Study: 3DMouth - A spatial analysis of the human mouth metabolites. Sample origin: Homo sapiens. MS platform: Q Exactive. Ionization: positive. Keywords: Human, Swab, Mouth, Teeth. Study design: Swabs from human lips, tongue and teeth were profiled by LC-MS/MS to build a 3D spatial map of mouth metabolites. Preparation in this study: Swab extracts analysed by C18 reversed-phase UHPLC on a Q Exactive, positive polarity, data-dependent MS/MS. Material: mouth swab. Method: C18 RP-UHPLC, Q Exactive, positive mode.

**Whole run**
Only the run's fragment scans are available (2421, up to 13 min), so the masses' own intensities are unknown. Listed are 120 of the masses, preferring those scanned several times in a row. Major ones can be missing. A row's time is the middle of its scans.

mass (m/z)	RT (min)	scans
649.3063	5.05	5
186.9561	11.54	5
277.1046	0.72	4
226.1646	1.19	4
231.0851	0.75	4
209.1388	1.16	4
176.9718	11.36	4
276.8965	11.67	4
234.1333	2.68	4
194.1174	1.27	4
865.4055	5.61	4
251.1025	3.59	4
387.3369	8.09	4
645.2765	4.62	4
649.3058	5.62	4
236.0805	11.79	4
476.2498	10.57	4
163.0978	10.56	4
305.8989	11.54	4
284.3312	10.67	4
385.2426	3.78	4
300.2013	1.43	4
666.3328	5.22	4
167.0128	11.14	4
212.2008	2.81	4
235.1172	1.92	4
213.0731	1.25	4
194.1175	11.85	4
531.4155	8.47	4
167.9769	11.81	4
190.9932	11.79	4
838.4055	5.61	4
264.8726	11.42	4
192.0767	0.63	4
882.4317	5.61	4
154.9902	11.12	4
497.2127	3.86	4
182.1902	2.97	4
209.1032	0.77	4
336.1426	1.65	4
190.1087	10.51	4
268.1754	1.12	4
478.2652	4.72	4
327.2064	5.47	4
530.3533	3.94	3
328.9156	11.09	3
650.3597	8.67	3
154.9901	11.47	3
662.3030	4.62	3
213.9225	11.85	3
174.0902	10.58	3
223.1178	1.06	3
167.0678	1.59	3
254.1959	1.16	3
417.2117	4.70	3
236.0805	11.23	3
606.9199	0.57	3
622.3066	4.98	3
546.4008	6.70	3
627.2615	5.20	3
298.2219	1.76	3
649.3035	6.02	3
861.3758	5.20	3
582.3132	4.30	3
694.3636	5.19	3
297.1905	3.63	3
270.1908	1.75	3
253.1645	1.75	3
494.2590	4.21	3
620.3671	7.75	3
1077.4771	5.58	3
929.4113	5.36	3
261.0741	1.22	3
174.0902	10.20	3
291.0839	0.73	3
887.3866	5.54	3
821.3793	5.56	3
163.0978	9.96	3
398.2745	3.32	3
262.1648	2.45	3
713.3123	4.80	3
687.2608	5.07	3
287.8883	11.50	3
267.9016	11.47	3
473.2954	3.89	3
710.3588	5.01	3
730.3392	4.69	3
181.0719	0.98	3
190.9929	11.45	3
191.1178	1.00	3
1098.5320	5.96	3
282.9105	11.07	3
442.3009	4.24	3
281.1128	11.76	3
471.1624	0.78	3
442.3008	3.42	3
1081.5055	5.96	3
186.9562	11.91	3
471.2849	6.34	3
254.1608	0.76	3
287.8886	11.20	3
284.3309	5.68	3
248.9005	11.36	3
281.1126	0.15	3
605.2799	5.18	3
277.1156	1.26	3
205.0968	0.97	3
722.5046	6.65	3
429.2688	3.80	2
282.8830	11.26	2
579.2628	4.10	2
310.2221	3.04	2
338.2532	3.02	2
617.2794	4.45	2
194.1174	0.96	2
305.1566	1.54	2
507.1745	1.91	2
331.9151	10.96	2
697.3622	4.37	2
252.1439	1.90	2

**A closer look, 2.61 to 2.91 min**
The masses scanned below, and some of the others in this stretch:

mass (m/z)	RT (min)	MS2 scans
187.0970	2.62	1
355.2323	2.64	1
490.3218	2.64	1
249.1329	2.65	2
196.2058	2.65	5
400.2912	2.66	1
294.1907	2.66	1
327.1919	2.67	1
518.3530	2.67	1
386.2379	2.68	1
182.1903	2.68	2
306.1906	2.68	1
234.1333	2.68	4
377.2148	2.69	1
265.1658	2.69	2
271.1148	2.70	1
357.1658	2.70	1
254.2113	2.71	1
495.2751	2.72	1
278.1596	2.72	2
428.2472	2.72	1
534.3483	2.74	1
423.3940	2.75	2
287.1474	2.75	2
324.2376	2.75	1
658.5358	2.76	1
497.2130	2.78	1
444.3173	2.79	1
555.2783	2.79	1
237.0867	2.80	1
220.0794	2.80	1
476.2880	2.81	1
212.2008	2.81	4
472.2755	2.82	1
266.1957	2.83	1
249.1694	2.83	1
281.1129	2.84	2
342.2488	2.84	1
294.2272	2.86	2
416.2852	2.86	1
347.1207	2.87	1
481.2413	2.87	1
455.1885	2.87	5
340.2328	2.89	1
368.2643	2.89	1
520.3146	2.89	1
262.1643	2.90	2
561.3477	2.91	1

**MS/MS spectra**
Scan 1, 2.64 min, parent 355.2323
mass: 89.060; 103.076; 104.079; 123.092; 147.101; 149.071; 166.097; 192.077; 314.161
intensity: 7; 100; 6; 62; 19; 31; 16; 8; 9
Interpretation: [M+H]+ of C16H34O8; best candidate, uncertain: COCCOCCOCCOCCOCCOCCOCCOC. (p = 0.67).
Candidates for C16H34O8 [M+H]+, with the chance of each: COCCOCCOCCOCCOCCOCCOCCOC 0.67; other 0.33
Fragment ions: 147.101 C7H15O3+; 103.076 C5H11O2+; 89.060 C4H9O2+

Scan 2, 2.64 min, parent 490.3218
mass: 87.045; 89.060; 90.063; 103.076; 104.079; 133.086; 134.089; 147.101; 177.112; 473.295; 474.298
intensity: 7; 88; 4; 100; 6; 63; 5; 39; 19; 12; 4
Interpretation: Likely COCCOCCOCCOCCOCCOCCOCCOCCOCCOCCO (C21H44O11, [M+NH4]+). (p = 0.75). Class: Organooxygen compounds.
Candidates for C21H44O11 [M+NH4]+, with the chance of each: COCCOCCOCCOCCOCCOCCOCCOCCOCCOCCO 0.75; other 0.25
Fragment ions: 473.295 C21H45O11+; 177.112 C8H17O4+; 147.101 C7H15O3+ (piece *CCOCCOCCOC); 103.076 C5H11O2+ (piece *CCOCCOC); 89.060 C4H9O2+; 87.045 C4H7O2+

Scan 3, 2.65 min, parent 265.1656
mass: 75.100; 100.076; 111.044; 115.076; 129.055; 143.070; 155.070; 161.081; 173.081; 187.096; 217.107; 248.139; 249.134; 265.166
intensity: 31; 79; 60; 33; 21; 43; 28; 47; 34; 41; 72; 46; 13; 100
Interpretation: Ion formula probably C13H21N4O2+. (p = 0.51).
Fragment ions: 265.166 precursor; 249.134 C12H17N4O2+; 248.139 C13H18N3O2+; 115.076 C6H11O2+; 111.044 C6H7O2+; 100.076 C5H10NO+

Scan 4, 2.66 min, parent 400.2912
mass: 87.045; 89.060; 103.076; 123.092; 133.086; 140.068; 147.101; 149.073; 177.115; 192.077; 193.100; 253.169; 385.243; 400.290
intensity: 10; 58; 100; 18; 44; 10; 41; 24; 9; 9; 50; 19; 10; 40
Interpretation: Low-mass fragments fit 123.092 C7H11N2+, 89.060 C4H9O2+, 87.045 C4H7O2+. Possible markers: 89.060 (polyethylene glycol unit).

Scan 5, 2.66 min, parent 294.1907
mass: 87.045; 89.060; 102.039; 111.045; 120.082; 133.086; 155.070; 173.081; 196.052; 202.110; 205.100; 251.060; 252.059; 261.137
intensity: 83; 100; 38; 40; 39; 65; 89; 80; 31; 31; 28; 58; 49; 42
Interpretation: Ion formula probably C13H28NO6+. A better scan would help confirm this. (p = 0.79).
Fragment ions: 111.045 C6H7O2+; 89.060 C4H9O2+; 87.045 C4H7O2+

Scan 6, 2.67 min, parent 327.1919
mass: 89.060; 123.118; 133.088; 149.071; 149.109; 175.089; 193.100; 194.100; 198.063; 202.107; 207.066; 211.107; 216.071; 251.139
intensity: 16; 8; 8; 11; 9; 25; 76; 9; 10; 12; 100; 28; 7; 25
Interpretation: Ion formula probably C14H32O6P+. The call may need more than this one scan.

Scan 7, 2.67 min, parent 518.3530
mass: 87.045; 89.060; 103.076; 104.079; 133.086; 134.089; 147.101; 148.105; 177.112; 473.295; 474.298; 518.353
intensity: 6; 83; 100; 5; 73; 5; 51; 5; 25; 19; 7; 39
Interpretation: Precursor loses C2H7N to 473.295. Low-mass fragments fit 89.060 C4H9O2+, 87.045 C4H7O2+. Possible markers: 89.060 (polyethylene glycol unit).

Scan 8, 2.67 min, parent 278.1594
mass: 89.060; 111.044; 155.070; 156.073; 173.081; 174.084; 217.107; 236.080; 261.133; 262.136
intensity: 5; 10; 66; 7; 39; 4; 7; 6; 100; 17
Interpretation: [M+NH4]+ of C12H20O6; best candidate, uncertain: 1,4,7,10-tetraoxacyclohexadecane-11,16-dione, O=C1CCCCC(=O)OCCOCCOCCO1. (p = 0.61).
Candidates for C12H20O6 [M+NH4]+, with the chance of each: 1,4,7,10-tetraoxacyclohexadecane-11,16-dione, O=C1CCCCC(=O)OCCOCCOCCO1 0.61; other 0.39
Fragment ions: 261.133 C12H21O6+; 217.107 C10H17O5+; 173.081 C8H13O4+; 111.044 C6H7O2+; 89.060 C4H9O2+

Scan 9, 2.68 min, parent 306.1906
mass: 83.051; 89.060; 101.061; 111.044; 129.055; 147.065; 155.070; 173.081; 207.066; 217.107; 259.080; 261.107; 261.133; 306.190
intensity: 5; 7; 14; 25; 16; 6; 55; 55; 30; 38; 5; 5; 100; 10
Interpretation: Tentative formulas, best first: C14H28NO6+, score 0.74. If C14H28NO6+: fragment formulas: 261.133 C12H21O6+, 217.107 C10H17O5+, 173.081 C8H13O4+, 147.065 C6H11O4+, 129.055 C6H9O3+, 111.044 C6H7O2+, 101.061 C5H9O2+, 89.060 C4H9O2+, 83.051 C5H7O+. Precursor loses C2H7N to 261.133.

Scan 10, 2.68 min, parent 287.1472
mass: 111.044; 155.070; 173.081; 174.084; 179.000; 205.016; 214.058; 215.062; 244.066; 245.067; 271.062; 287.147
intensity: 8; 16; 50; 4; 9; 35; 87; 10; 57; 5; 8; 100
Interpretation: Ion formula probably C13H20N4NaO2+. This ion alone may not settle the call. (p = 0.74).
Fragment ions: 287.147 precursor; 214.058 C9H9N3NaO2+; 173.081 C7H10N4Na+; 111.044 C6H7O2+

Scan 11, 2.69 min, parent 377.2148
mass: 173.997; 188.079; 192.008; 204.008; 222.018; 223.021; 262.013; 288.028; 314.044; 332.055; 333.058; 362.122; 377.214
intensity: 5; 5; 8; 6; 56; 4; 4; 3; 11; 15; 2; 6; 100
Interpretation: Comes out with scan 1, and together they fit one molecule, C16H34O8, as [M+H]+ there and [M+Na]+ here. The ion is then C16H34NaO8+.

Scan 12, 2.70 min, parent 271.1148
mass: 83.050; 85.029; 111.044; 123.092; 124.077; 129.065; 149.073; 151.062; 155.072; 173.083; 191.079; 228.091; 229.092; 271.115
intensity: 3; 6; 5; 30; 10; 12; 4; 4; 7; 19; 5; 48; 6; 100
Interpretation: Composition C11H20NaO6+; not identified further. This ion alone may not settle the call.

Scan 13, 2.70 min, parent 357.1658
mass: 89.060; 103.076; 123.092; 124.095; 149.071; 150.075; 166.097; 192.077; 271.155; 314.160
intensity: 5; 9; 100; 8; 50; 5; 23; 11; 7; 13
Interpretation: Ion formula probably C17H21N6O3+. (p = 0.53).
Fragment ions: 314.160 C16H20N5O2+; 271.155 C15H19N4O+; 192.077 C9H10N3O2+; 166.097 C8H12N3O+; 149.071 C8H9N2O+; 123.092 C7H11N2+; 103.076 C5H11O2+

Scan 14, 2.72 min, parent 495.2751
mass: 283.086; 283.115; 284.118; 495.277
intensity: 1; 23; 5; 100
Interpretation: Comes out with scan 2, and the two masses fit one molecule, C21H44O11, as [M+NH4]+ there and [M+Na]+ here. So this ion is probably C21H44NaO11+.

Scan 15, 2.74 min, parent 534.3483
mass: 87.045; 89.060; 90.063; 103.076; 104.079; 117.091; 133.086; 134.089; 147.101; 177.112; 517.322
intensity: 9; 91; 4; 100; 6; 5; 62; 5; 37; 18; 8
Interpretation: Likely COCCOCCOCCOCCOCCOCCOCCOCCOCCOCCOCCO (C23H48O12, [M+NH4]+). (p = 0.77). Class: Organooxygen compounds.
Candidates for C23H48O12 [M+NH4]+, with the chance of each: COCCOCCOCCOCCOCCOCCOCCOCCOCCOCCOCCO 0.77; other 0.23
Fragment ions: 517.322 C23H49O12+; 177.112 C8H17O4+; 147.101 C7H15O3+ (piece *CCOCCOCCOC); 117.091 C6H13O2+; 103.076 C5H11O2+ (piece *CCOCCOC); 89.060 C4H9O2+; 87.045 C4H7O2+

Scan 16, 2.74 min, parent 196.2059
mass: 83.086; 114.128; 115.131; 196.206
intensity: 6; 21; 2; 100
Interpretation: Likely N,N-Dicyclohexylmethylamine, CN(C1CCCCC1)C1CCCCC1 (C13H25N, [M+H]+). (p = 0.88). Class: Organonitrogen compounds.
Candidates for C13H25N [M+H]+, with the chance of each: N,N-Dicyclohexylmethylamine, CN(C1CCCCC1)C1CCCCC1 0.88; N-hept-6-enylcyclohexanamine, C=CCCCCCNC1CCCCC1 0.05; other 0.07
Fragment ions: 196.206 precursor; 114.128 C7H16N+ (piece *N(C)C1CCCCC1); 83.086 C6H11+ (piece *C1CCCCC1)

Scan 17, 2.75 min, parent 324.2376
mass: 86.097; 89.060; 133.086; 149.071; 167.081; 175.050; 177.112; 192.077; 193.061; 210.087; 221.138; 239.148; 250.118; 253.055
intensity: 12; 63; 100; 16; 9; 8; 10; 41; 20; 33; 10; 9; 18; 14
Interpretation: Low-mass fragments fit 89.060 C4H9O2+, 86.097 C5H12N+. Possible markers: 89.060 (polyethylene glycol unit).

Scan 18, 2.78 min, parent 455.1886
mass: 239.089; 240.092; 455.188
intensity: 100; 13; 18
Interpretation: Ion formula probably C20H32NaO10+. This ion alone may not settle the call. (p = 0.73).
Fragment ions: 455.188 precursor; 239.089 C10H16NaO5+

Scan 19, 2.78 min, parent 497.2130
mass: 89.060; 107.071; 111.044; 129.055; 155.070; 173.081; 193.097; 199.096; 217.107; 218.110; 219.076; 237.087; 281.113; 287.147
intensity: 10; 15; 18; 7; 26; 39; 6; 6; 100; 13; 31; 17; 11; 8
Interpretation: Reads as magnesium adduct ion (MgC17H37N4O9S+). A better scan would help confirm this. (p = 0.80)

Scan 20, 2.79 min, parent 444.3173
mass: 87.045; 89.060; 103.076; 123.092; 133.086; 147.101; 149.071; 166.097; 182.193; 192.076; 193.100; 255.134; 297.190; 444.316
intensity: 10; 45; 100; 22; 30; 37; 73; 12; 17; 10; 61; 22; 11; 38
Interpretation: Ion formula probably C20H46NO9+. (p = 0.65).
Fragment ions: 444.316 precursor; 297.190 C13H29O7+; 193.100 C15H13+; 147.101 C7H15O3+; 103.076 C5H11O2+; 89.060 C4H9O2+; 87.045 C4H7O2+

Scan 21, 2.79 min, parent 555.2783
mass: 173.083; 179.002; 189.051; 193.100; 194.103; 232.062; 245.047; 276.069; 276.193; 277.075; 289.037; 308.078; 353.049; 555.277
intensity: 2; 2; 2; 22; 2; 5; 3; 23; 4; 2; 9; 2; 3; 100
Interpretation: Appears at about the same time as scan 15, and together they fit one molecule, C23H48O12, as [M+NH4]+ there and [M+K]+ here. [M+K]+ of C23H48O12; best candidate, uncertain: COCCOCCOCCOCCOCCOCCOCCOCCOCCOCCOCCO. (p = 0.67). Class: Organooxygen compounds. This ion alone may not settle the call.
Fragment ions: 555.277 precursor; 189.051 C6H14KO4+

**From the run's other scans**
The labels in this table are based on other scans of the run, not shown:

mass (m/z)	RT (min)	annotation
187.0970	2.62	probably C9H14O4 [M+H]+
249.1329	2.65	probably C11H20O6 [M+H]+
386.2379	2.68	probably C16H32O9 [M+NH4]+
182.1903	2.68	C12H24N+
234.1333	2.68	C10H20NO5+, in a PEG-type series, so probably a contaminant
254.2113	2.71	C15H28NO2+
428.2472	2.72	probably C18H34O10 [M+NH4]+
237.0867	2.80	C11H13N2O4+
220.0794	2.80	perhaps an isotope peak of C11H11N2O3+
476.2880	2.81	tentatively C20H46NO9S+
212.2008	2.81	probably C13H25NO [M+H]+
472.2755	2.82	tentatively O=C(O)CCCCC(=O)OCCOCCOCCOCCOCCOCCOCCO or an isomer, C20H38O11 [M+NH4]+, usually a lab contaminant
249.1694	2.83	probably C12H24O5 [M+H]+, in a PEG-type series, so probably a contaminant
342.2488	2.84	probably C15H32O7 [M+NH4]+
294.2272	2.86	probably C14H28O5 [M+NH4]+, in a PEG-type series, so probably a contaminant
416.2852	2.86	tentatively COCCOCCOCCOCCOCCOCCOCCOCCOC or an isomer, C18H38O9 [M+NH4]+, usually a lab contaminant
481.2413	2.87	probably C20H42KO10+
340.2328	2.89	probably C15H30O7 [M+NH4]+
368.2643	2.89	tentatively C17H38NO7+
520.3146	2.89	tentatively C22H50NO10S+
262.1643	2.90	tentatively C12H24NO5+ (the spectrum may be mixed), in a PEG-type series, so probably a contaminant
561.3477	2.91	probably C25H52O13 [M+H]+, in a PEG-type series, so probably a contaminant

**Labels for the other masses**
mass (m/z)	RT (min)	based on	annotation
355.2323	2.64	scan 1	tentatively COCCOCCOCCOCCOCCOCCOCCOC, C16H34O8 [M+H]+, usually a lab contaminant
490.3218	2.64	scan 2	likely COCCOCCOCCOCCOCCOCCOCCOCCOCCOCCO, C21H44O11 [M+NH4]+, usually a lab contaminant
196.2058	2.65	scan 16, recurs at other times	likely N,N-Dicyclohexylmethylamine, C13H25N [M+H]+, usually a lab contaminant (perhaps background, or a peak's tail)
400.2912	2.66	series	probably a PEG-type polymer or detergent, one of a series with steps of C2H4O
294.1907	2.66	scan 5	tentatively C13H28NO6+
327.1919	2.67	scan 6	tentatively C14H32O6P+
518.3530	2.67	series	probably a PEG-type polymer or detergent, one of a series with steps of C2H4O
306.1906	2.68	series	probably a PEG-type polymer or detergent, one of a series with steps of C2H4O
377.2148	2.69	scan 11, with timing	probably [M+Na]+ of the molecule that gives 355.2323 (tentatively COCCOCCOCCOCCOCCOCCOCCOC), usually a lab contaminant
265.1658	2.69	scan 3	tentatively C13H21N4O2+
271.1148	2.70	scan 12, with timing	probably [M+Na]+ of the molecule that gives 249.1329 (C11H20O6)
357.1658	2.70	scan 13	tentatively C17H21N6O3+
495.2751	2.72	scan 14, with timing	probably [M+Na]+ of the molecule that gives 490.3218 (likely COCCOCCOCCOCCOCCOCCOCCOCCOCCOCCO), usually a lab contaminant
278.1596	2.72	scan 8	tentatively 1,4,7,10-tetraoxacyclohexadecane-11,16-dione, C12H20O6 [M+NH4]+, usually a lab contaminant
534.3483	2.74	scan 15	likely COCCOCCOCCOCCOCCOCCOCCOCCOCCOCCOCCO, C23H48O12 [M+NH4]+, usually a lab contaminant
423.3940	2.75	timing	probably [2M+H]+ of the molecule that gives 212.2008 (C13H25NO)
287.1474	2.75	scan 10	tentatively C13H20N4NaO2+
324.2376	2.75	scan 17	unknown
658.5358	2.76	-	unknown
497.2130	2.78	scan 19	probably a magnesium adduct ion
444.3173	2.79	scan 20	tentatively C20H46NO9+, in a PEG-type series, so probably a contaminant
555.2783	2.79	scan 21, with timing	probably [M+K]+ of the molecule that gives 534.3483 (likely COCCOCCOCCOCCOCCOCCOCCOCCOCCOCCOCCO), usually a lab contaminant
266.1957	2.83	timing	probably [M+NH4]+ of the molecule that gives 249.1694 (C12H24O5), in a PEG-type series, so probably a contaminant
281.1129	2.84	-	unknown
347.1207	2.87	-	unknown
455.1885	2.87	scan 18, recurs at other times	tentatively C20H32NaO10+ (perhaps background, or a peak's tail)

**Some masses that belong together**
- At 2.64 min, 2 masses probably come from one molecule, tentatively COCCOCCOCCOCCOCCOCCOCCOC (C16H34O8), usually a lab contaminant: 355.2323 [M+H]+ and 377.2148 [M+Na]+.
- At 2.64 min, 2 masses probably come from one molecule, likely COCCOCCOCCOCCOCCOCCOCCOCCOCCOCCO (C21H44O11), usually a lab contaminant: 490.3218 [M+NH4]+ and 495.2751 [M+Na]+.
- At 2.65 min, 2 masses probably come from one molecule, C11H20O6: 249.1329 [M+H]+ and 271.1148 [M+Na]+.
- At 2.74 min, 2 masses probably come from one molecule, likely COCCOCCOCCOCCOCCOCCOCCOCCOCCOCCOCCO (C23H48O12), usually a lab contaminant: 534.3483 [M+NH4]+ and 555.2783 [M+K]+.
- At 2.81 min, 2 masses probably come from one molecule, C13H25NO: 212.2008 [M+H]+ and 423.3940 [2M+H]+.
- At 2.83 min, 2 masses probably come from one molecule, C12H24O5, in a PEG-type series, so probably a contaminant: 249.1694 [M+H]+ and 266.1957 [M+NH4]+.